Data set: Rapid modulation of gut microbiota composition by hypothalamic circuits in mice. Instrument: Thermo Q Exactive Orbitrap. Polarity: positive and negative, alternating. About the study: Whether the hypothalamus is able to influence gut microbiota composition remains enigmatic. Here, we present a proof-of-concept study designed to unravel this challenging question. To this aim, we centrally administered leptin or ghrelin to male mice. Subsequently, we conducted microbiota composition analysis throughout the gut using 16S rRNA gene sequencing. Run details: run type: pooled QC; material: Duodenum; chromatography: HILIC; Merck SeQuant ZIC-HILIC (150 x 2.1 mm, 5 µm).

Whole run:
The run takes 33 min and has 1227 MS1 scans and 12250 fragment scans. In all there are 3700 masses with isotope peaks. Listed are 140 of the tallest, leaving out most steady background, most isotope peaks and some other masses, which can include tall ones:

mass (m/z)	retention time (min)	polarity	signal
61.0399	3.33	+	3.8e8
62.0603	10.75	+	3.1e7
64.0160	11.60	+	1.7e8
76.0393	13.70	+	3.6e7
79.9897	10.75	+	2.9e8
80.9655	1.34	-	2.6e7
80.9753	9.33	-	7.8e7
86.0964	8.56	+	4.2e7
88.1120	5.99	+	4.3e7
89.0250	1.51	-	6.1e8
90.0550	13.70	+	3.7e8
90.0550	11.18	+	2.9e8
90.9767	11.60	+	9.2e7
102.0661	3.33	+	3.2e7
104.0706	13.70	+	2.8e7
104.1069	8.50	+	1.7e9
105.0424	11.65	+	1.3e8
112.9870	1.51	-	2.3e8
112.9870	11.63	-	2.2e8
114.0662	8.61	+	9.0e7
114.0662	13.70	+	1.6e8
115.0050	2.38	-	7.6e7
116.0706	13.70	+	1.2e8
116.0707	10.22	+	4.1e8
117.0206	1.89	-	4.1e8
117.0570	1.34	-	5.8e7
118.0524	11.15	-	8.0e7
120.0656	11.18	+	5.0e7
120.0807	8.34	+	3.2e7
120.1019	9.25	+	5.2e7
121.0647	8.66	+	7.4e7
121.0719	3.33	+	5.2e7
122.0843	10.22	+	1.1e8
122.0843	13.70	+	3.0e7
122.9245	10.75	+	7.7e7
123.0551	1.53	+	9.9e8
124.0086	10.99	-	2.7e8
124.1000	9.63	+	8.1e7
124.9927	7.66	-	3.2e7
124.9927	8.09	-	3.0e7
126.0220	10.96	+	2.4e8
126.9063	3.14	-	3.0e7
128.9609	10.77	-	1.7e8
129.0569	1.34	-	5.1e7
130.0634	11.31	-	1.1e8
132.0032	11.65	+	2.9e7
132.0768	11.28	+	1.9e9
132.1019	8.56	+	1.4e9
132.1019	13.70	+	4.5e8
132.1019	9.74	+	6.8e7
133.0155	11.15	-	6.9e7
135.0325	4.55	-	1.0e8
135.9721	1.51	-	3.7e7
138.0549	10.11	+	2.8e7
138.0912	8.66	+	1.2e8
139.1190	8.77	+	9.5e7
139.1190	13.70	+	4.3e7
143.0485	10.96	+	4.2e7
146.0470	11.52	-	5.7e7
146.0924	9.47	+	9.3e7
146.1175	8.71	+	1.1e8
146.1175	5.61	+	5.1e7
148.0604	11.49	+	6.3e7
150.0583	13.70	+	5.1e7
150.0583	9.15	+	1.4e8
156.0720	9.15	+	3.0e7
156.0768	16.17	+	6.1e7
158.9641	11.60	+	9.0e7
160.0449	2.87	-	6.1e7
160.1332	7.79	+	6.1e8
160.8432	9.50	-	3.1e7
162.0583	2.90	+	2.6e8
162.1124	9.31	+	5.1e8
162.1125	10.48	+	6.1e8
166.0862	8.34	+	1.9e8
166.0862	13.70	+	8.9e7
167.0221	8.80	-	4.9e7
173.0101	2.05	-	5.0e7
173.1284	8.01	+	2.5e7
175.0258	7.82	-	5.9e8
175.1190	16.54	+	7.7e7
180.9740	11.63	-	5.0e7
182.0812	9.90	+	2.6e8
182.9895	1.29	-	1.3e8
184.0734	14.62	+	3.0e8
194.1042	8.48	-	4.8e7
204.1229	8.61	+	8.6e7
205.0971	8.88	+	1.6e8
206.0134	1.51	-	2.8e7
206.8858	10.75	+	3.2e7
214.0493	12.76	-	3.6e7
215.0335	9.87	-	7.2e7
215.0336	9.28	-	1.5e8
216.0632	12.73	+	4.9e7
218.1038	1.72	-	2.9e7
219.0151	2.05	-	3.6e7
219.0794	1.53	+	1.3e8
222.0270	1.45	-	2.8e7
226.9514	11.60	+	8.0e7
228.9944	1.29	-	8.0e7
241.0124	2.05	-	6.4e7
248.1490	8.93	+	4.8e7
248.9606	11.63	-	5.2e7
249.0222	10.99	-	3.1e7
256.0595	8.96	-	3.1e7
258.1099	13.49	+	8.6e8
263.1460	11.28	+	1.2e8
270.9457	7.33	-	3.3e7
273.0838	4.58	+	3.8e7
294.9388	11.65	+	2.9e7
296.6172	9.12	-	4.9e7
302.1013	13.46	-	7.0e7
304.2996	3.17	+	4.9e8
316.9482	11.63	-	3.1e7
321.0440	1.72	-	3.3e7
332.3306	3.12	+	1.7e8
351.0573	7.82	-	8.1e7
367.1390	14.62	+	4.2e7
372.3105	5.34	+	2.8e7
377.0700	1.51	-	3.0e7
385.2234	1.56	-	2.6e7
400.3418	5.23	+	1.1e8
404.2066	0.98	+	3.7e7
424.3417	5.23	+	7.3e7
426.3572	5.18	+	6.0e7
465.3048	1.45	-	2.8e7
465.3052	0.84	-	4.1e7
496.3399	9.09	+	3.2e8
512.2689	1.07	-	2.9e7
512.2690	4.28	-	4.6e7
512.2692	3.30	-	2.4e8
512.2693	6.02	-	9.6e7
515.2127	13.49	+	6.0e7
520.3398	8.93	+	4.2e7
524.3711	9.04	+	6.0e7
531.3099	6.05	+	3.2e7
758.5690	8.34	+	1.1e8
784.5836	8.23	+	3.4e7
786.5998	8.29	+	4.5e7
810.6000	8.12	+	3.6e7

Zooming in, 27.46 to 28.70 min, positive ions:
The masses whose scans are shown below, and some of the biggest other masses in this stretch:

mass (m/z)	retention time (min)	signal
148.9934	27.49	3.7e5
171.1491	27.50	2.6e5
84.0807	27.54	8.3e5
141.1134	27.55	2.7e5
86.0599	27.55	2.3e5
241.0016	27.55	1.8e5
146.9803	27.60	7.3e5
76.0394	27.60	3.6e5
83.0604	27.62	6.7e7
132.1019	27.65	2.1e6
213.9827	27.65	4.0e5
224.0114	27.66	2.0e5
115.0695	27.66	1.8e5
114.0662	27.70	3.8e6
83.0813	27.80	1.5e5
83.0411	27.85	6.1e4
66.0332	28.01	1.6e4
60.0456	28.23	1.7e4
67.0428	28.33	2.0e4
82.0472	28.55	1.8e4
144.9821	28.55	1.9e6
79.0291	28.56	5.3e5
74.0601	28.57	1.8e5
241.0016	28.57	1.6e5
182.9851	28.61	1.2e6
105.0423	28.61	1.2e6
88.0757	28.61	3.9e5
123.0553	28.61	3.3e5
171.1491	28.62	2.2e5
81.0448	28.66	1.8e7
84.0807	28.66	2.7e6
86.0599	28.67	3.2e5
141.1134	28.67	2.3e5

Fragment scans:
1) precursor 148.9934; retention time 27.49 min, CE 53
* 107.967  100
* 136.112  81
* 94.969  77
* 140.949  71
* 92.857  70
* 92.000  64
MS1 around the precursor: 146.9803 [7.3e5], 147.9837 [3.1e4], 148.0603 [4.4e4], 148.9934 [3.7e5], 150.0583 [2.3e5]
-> Likely inorganic or metal-containing ion.

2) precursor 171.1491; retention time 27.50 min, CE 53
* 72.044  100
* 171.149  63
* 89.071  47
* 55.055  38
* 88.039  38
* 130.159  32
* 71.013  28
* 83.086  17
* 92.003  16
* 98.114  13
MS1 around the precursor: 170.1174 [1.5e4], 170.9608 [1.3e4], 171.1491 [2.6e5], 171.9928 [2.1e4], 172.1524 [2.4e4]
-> Tentatively 3-Cyclohexyl-1,1-dimethylurea, CN(C)C(=O)NC1CCCCC1 (C9H18N2O, [M+H]+).
Peaks:
  55.055 C4H7+
  72.044 C3H6NO+ (loss of C6H13N)
  83.086 C6H11+ (loss of C3H8N2O)
  89.071 C3H9N2O+ (loss of C6H10)
  171.149 C9H19N2O+ (precursor)
Chance of each structure for C9H18N2O [M+H]+:
  3-Cyclohexyl-1,1-dimethylurea, CN(C)C(=O)NC1CCCCC1: 0.57
  N,N,4,4,6-pentamethyl-5,6-dihydro-1,3-oxazin-2-amine, CC1CC(C)(C)N=C(N(C)C)O1: 0.10
  none of these: 0.33

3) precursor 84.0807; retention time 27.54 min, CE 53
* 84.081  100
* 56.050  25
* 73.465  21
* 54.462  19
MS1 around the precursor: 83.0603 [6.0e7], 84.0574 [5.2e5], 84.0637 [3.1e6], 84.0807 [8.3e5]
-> Ion formula C5H10N+; adduct and structure open. A better scan would help confirm this. The spectrum may be mixed.

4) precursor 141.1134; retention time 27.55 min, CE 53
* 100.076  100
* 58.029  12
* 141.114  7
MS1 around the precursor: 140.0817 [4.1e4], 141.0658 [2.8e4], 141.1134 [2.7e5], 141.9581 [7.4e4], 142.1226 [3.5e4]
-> Tentative composition C6H13N4+.

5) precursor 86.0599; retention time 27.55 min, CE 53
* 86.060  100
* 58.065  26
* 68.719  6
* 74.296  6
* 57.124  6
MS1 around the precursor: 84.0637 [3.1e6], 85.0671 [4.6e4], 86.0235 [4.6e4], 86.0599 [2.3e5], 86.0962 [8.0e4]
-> Ion formula C4H8NO+; adduct and structure open. A better scan would help confirm this.
Peaks:
  58.065 C3H8N+ (loss of CO)
  86.060 C4H8NO+ (precursor)
Chance of each structure for C4H7NO [M+H]+:
  1,3-dimethylaziridin-2-one, CC1C(=O)N1C: 0.07
  2-aminobut-3-enal, C=CC(N)C=O: 0.04
  2-methyl-2H-oxet-3-amine, CC1OC=C1N: 0.03
  none of these: 0.86

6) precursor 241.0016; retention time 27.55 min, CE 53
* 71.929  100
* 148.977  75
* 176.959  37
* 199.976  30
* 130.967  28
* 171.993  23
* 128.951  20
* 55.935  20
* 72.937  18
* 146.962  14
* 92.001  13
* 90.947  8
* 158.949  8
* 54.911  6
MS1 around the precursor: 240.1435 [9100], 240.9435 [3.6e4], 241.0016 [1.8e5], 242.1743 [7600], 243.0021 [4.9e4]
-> Likely inorganic or metal-containing ion.

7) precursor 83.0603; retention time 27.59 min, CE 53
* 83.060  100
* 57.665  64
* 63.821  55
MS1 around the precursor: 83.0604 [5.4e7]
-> Ion formula C4H7N2+; adduct and structure open. A better scan would help confirm this. Much of the strong signal is not assigned to this ion.

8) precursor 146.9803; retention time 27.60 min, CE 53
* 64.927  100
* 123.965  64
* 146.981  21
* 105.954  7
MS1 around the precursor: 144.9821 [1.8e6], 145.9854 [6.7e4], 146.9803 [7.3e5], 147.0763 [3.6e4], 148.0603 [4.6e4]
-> Likely inorganic or metal-containing ion.

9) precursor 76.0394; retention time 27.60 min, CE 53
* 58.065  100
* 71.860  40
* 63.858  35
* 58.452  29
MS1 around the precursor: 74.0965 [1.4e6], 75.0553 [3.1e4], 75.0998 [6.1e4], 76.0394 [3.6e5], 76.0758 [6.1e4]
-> Tentative composition C2H6NO2+. A better scan would help confirm this. Much of the strong signal is not assigned to this ion.

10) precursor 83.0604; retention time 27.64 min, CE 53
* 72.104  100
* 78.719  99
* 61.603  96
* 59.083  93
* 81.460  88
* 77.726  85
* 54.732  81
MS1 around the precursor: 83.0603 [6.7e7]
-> Ion formula C4H7N2+; adduct and structure open. A better scan would help confirm this. Much of the strong signal is not assigned to this ion.

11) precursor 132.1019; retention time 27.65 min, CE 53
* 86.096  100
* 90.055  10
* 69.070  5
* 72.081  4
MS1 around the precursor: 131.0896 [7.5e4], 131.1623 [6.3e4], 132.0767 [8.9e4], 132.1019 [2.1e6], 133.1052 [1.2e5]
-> Tentatively Leucine, CC(C)CC(N)C(=O)O or a related isomer (C6H13NO2, [M+H]+).
Peaks:
  69.070 C5H9+ (loss of CH5NO2)
  72.081 C4H10N+ (loss of C2H4O2)
  86.096 C5H12N+ (loss of CH2O2)
  90.055 C3H8NO2+ (loss of C3H6)
Chance of each structure for C6H13NO2 [M+H]+:
  Leucine, CC(C)CC(N)C(=O)O: 0.39
  Isoleucine, CCC(C)C(N)C(=O)O: 0.10
  none of these: 0.51

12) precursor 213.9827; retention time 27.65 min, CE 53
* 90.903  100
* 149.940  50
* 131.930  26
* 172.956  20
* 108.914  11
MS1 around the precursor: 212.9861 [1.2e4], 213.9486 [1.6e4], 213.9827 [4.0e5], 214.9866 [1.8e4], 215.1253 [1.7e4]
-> Likely inorganic or metal-containing ion.

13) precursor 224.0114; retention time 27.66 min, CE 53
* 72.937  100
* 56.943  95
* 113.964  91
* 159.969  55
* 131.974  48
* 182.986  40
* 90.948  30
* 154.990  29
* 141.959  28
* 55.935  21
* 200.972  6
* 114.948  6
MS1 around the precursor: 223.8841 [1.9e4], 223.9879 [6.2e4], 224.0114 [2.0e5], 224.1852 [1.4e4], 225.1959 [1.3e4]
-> Likely inorganic or metal-containing ion.

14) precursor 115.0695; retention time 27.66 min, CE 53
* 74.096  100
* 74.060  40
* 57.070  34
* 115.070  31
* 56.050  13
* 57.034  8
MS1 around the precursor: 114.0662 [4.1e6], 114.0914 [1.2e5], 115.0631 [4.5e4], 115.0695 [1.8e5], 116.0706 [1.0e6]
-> Ion formula C4H8N3O+; adduct and structure open. What was isolated is the M+1 isotope of that ion.

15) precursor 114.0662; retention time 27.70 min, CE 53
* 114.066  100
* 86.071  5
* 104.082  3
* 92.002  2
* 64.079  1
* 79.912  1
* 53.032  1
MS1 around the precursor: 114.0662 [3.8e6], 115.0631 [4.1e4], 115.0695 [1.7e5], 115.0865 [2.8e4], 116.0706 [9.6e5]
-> Ion formula C4H8N3O+; adduct and structure open.

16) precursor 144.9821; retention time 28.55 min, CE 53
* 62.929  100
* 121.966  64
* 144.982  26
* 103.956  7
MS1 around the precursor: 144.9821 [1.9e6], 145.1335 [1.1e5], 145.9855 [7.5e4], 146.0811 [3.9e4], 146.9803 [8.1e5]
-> Likely inorganic or metal-containing ion.

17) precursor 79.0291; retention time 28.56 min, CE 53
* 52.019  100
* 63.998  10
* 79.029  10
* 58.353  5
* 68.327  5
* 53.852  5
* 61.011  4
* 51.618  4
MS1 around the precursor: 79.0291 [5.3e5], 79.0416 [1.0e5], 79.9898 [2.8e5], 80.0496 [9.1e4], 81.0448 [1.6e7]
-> Likely formula C4H2N2 ([M+H]+, ion C4H3N2+).
Peaks:
  52.019 C3H2N+ (loss of HCN)
  79.029 C4H3N2+ (precursor)
Chance of each structure for C4H2N2 [M+H]+:
  fumaronitrile, N#CC=CC#N: 0.23
  none of these: 0.77

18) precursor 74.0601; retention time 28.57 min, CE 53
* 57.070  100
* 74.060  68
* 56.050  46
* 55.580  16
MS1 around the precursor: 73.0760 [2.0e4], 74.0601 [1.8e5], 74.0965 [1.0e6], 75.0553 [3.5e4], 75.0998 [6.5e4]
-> Likely formula C3H7NO ([M+H]+, ion C3H8NO+). The spectrum may be mixed.

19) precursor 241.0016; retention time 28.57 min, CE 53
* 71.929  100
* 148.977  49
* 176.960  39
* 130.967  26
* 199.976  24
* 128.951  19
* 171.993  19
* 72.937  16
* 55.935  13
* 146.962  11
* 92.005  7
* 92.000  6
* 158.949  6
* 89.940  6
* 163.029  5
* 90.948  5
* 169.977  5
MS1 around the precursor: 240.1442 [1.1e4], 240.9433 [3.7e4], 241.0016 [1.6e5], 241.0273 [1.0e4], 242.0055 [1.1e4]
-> Likely inorganic or metal-containing ion.

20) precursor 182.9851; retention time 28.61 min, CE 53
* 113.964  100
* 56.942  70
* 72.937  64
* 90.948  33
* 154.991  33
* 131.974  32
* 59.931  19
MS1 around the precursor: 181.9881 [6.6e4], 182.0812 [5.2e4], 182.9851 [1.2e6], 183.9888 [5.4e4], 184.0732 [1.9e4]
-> Likely inorganic or metal-containing ion.

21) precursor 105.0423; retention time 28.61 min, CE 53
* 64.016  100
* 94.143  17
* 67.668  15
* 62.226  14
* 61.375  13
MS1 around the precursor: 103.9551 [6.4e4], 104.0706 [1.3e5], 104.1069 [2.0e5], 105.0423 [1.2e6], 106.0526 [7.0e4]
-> Ion formula C4H6N2Na+; adduct and structure open. Another ion of the same compound would help confirm this.
Peaks:
  64.016 C2H3NNa+ (loss of C2H3N)

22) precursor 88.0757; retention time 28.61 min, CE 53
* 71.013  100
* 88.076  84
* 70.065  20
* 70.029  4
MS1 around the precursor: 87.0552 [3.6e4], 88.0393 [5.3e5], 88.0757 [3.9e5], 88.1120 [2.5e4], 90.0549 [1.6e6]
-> Ion formula C4H10NO+; adduct and structure open. A better scan would help confirm this. The spectrum may be mixed.

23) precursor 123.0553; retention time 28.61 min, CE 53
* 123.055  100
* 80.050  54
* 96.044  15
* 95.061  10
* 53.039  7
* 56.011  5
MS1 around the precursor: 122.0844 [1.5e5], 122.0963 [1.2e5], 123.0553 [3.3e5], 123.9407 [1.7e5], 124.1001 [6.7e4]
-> [M+H]+ of C6H6N2O, probably Nicotinamide, NC(=O)c1cccnc1. Likely class: Pyridines and derivatives.
Peaks:
  53.039 C4H5+ (loss of C2H2N2O)
  80.050 C5H6N+ (loss of HNCO)
  95.061 C5H7N2+ (loss of CO)
  96.044 C5H6NO+ (loss of HCN)
  123.055 C6H7N2O+ (precursor)
Chance of each structure for C6H6N2O [M+H]+:
  Nicotinamide, NC(=O)c1cccnc1: 0.89
  Isonicotinamide, NC(=O)c1ccncc1: 0.04
  none of these: 0.07

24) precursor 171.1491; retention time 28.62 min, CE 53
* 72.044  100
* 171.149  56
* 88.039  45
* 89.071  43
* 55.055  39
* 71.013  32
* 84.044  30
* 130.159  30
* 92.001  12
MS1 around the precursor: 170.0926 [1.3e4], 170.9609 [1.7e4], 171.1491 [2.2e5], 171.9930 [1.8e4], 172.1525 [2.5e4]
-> Tentatively 3-Cyclohexyl-1,1-dimethylurea, CN(C)C(=O)NC1CCCCC1 (C9H18N2O, [M+H]+).
Peaks:
  55.055 C4H7+
  72.044 C3H6NO+ (loss of C6H13N)
  84.044 C4H6NO+ (loss of C5H13N)
  89.071 C3H9N2O+ (loss of C6H10)
  171.149 C9H19N2O+ (precursor)
Chance of each structure for C9H18N2O [M+H]+:
  3-Cyclohexyl-1,1-dimethylurea, CN(C)C(=O)NC1CCCCC1: 0.58
  N,N,4,4,6-pentamethyl-5,6-dihydro-1,3-oxazin-2-amine, CC1CC(C)(C)N=C(N(C)C)O1: 0.10
  none of these: 0.32

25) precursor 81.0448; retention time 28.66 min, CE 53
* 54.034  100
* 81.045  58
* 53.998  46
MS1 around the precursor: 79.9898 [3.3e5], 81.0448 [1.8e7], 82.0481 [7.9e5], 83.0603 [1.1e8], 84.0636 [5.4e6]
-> Likely formula C4H4N2 ([M+H]+, ion C4H5N2+).
Peaks:
  54.034 C3H4N+ (loss of HCN)
  81.045 C4H5N2+ (precursor)
Chance of each structure for C4H4N2 [M+H]+:
  Pyrimidine, c1cncnc1: 0.29
  Pyridazine, c1ccnnc1: 0.07
  Pyrazine, c1cnccn1: 0.07
  none of these: 0.57

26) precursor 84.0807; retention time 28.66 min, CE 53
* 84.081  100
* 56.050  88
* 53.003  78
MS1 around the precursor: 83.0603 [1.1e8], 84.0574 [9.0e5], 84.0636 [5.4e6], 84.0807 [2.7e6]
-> Ion formula C5H10N+; adduct and structure open. A better scan would help confirm this. The spectrum may be mixed.
Peaks:
  56.050 C3H6N+ (loss of C2H4)
  84.081 C5H10N+ (precursor)
Chance of each structure for C5H11NO [M+H-H2O]+:
  Isovaleramide, CC(C)CC(N)=O: 0.18
  N-Butylformamide, CCCCNC=O: 0.04
  none of these: 0.78

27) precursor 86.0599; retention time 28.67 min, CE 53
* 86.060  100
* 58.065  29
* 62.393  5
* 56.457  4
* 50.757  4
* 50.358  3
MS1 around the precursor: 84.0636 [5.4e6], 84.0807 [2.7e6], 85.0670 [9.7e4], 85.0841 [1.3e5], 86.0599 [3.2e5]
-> Ion formula C4H8NO+; adduct and structure open. A better scan would help confirm this.
Peaks:
  58.065 C3H8N+ (loss of CO)
  86.060 C4H8NO+ (precursor)

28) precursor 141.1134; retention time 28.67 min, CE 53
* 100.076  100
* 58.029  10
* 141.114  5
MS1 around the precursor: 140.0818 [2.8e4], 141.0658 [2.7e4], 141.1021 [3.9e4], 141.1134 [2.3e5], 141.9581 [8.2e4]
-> Tentative composition C6H13N4+.

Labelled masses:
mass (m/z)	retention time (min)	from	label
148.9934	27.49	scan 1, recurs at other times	probably an inorganic or metal-containing ion (perhaps background, or a peak's tail)
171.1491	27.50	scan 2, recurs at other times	tentatively 3-Cyclohexyl-1,1-dimethylurea, C9H18N2O [M+H]+ (perhaps background, or a peak's tail)
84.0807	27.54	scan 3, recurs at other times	probably C5H10N+ (the spectrum may be mixed) (perhaps background, or a peak's tail)
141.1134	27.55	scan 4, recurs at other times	tentatively C6H13N4+ (perhaps background, or a peak's tail)
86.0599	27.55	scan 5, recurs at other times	probably C4H8NO+ (perhaps background, or a peak's tail)
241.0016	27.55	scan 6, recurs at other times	probably an inorganic or metal-containing ion (perhaps background, or a peak's tail)
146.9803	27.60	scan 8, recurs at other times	probably an inorganic or metal-containing ion (perhaps background, or a peak's tail)
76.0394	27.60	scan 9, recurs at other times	tentatively C2H6NO2+ (the spectrum may be mixed) (perhaps background, or a peak's tail)
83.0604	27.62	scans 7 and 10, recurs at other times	probably C4H7N2+ (the spectrum may be mixed) (perhaps background, or a peak's tail)
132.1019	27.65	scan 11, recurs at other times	tentatively Leucine or an isomer, C6H13NO2 [M+H]+ (perhaps background, or a peak's tail)
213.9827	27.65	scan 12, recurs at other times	probably an inorganic or metal-containing ion (perhaps background, or a peak's tail)
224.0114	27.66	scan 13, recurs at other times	probably an inorganic or metal-containing ion (perhaps background, or a peak's tail)
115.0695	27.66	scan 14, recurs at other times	perhaps an isotope peak of C4H8N3O+ (perhaps background, or a peak's tail)
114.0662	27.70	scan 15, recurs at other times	probably C4H8N3O+ (perhaps background, or a peak's tail)
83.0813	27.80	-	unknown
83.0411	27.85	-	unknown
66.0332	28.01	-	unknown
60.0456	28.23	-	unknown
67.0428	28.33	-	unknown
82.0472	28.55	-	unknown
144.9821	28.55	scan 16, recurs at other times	probably an inorganic or metal-containing ion (perhaps background, or a peak's tail)
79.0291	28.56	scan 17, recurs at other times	probably C4H2N2 [M+H]+ (perhaps background, or a peak's tail)
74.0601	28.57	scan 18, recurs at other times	probably C3H7NO [M+H]+ (the spectrum may be mixed) (perhaps background, or a peak's tail)
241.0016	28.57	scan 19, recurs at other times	probably an inorganic or metal-containing ion (perhaps background, or a peak's tail)
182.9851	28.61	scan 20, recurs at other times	probably an inorganic or metal-containing ion (perhaps background, or a peak's tail)
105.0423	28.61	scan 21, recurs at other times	probably C4H6N2Na+ (perhaps background, or a peak's tail)
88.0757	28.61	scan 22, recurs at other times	probably C4H10NO+ (the spectrum may be mixed) (perhaps background, or a peak's tail)
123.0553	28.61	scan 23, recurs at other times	likely Nicotinamide, C6H6N2O [M+H]+ (perhaps background, or a peak's tail)
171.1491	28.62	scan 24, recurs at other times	tentatively 3-Cyclohexyl-1,1-dimethylurea, C9H18N2O [M+H]+ (perhaps background, or a peak's tail)
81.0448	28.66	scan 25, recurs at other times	probably C4H4N2 [M+H]+ (perhaps background, or a peak's tail)
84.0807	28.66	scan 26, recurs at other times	probably C5H10N+ (the spectrum may be mixed) (perhaps background, or a peak's tail)
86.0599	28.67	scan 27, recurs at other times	probably C4H8NO+ (perhaps background, or a peak's tail)
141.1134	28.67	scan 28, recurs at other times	tentatively C6H13N4+ (perhaps background, or a peak's tail)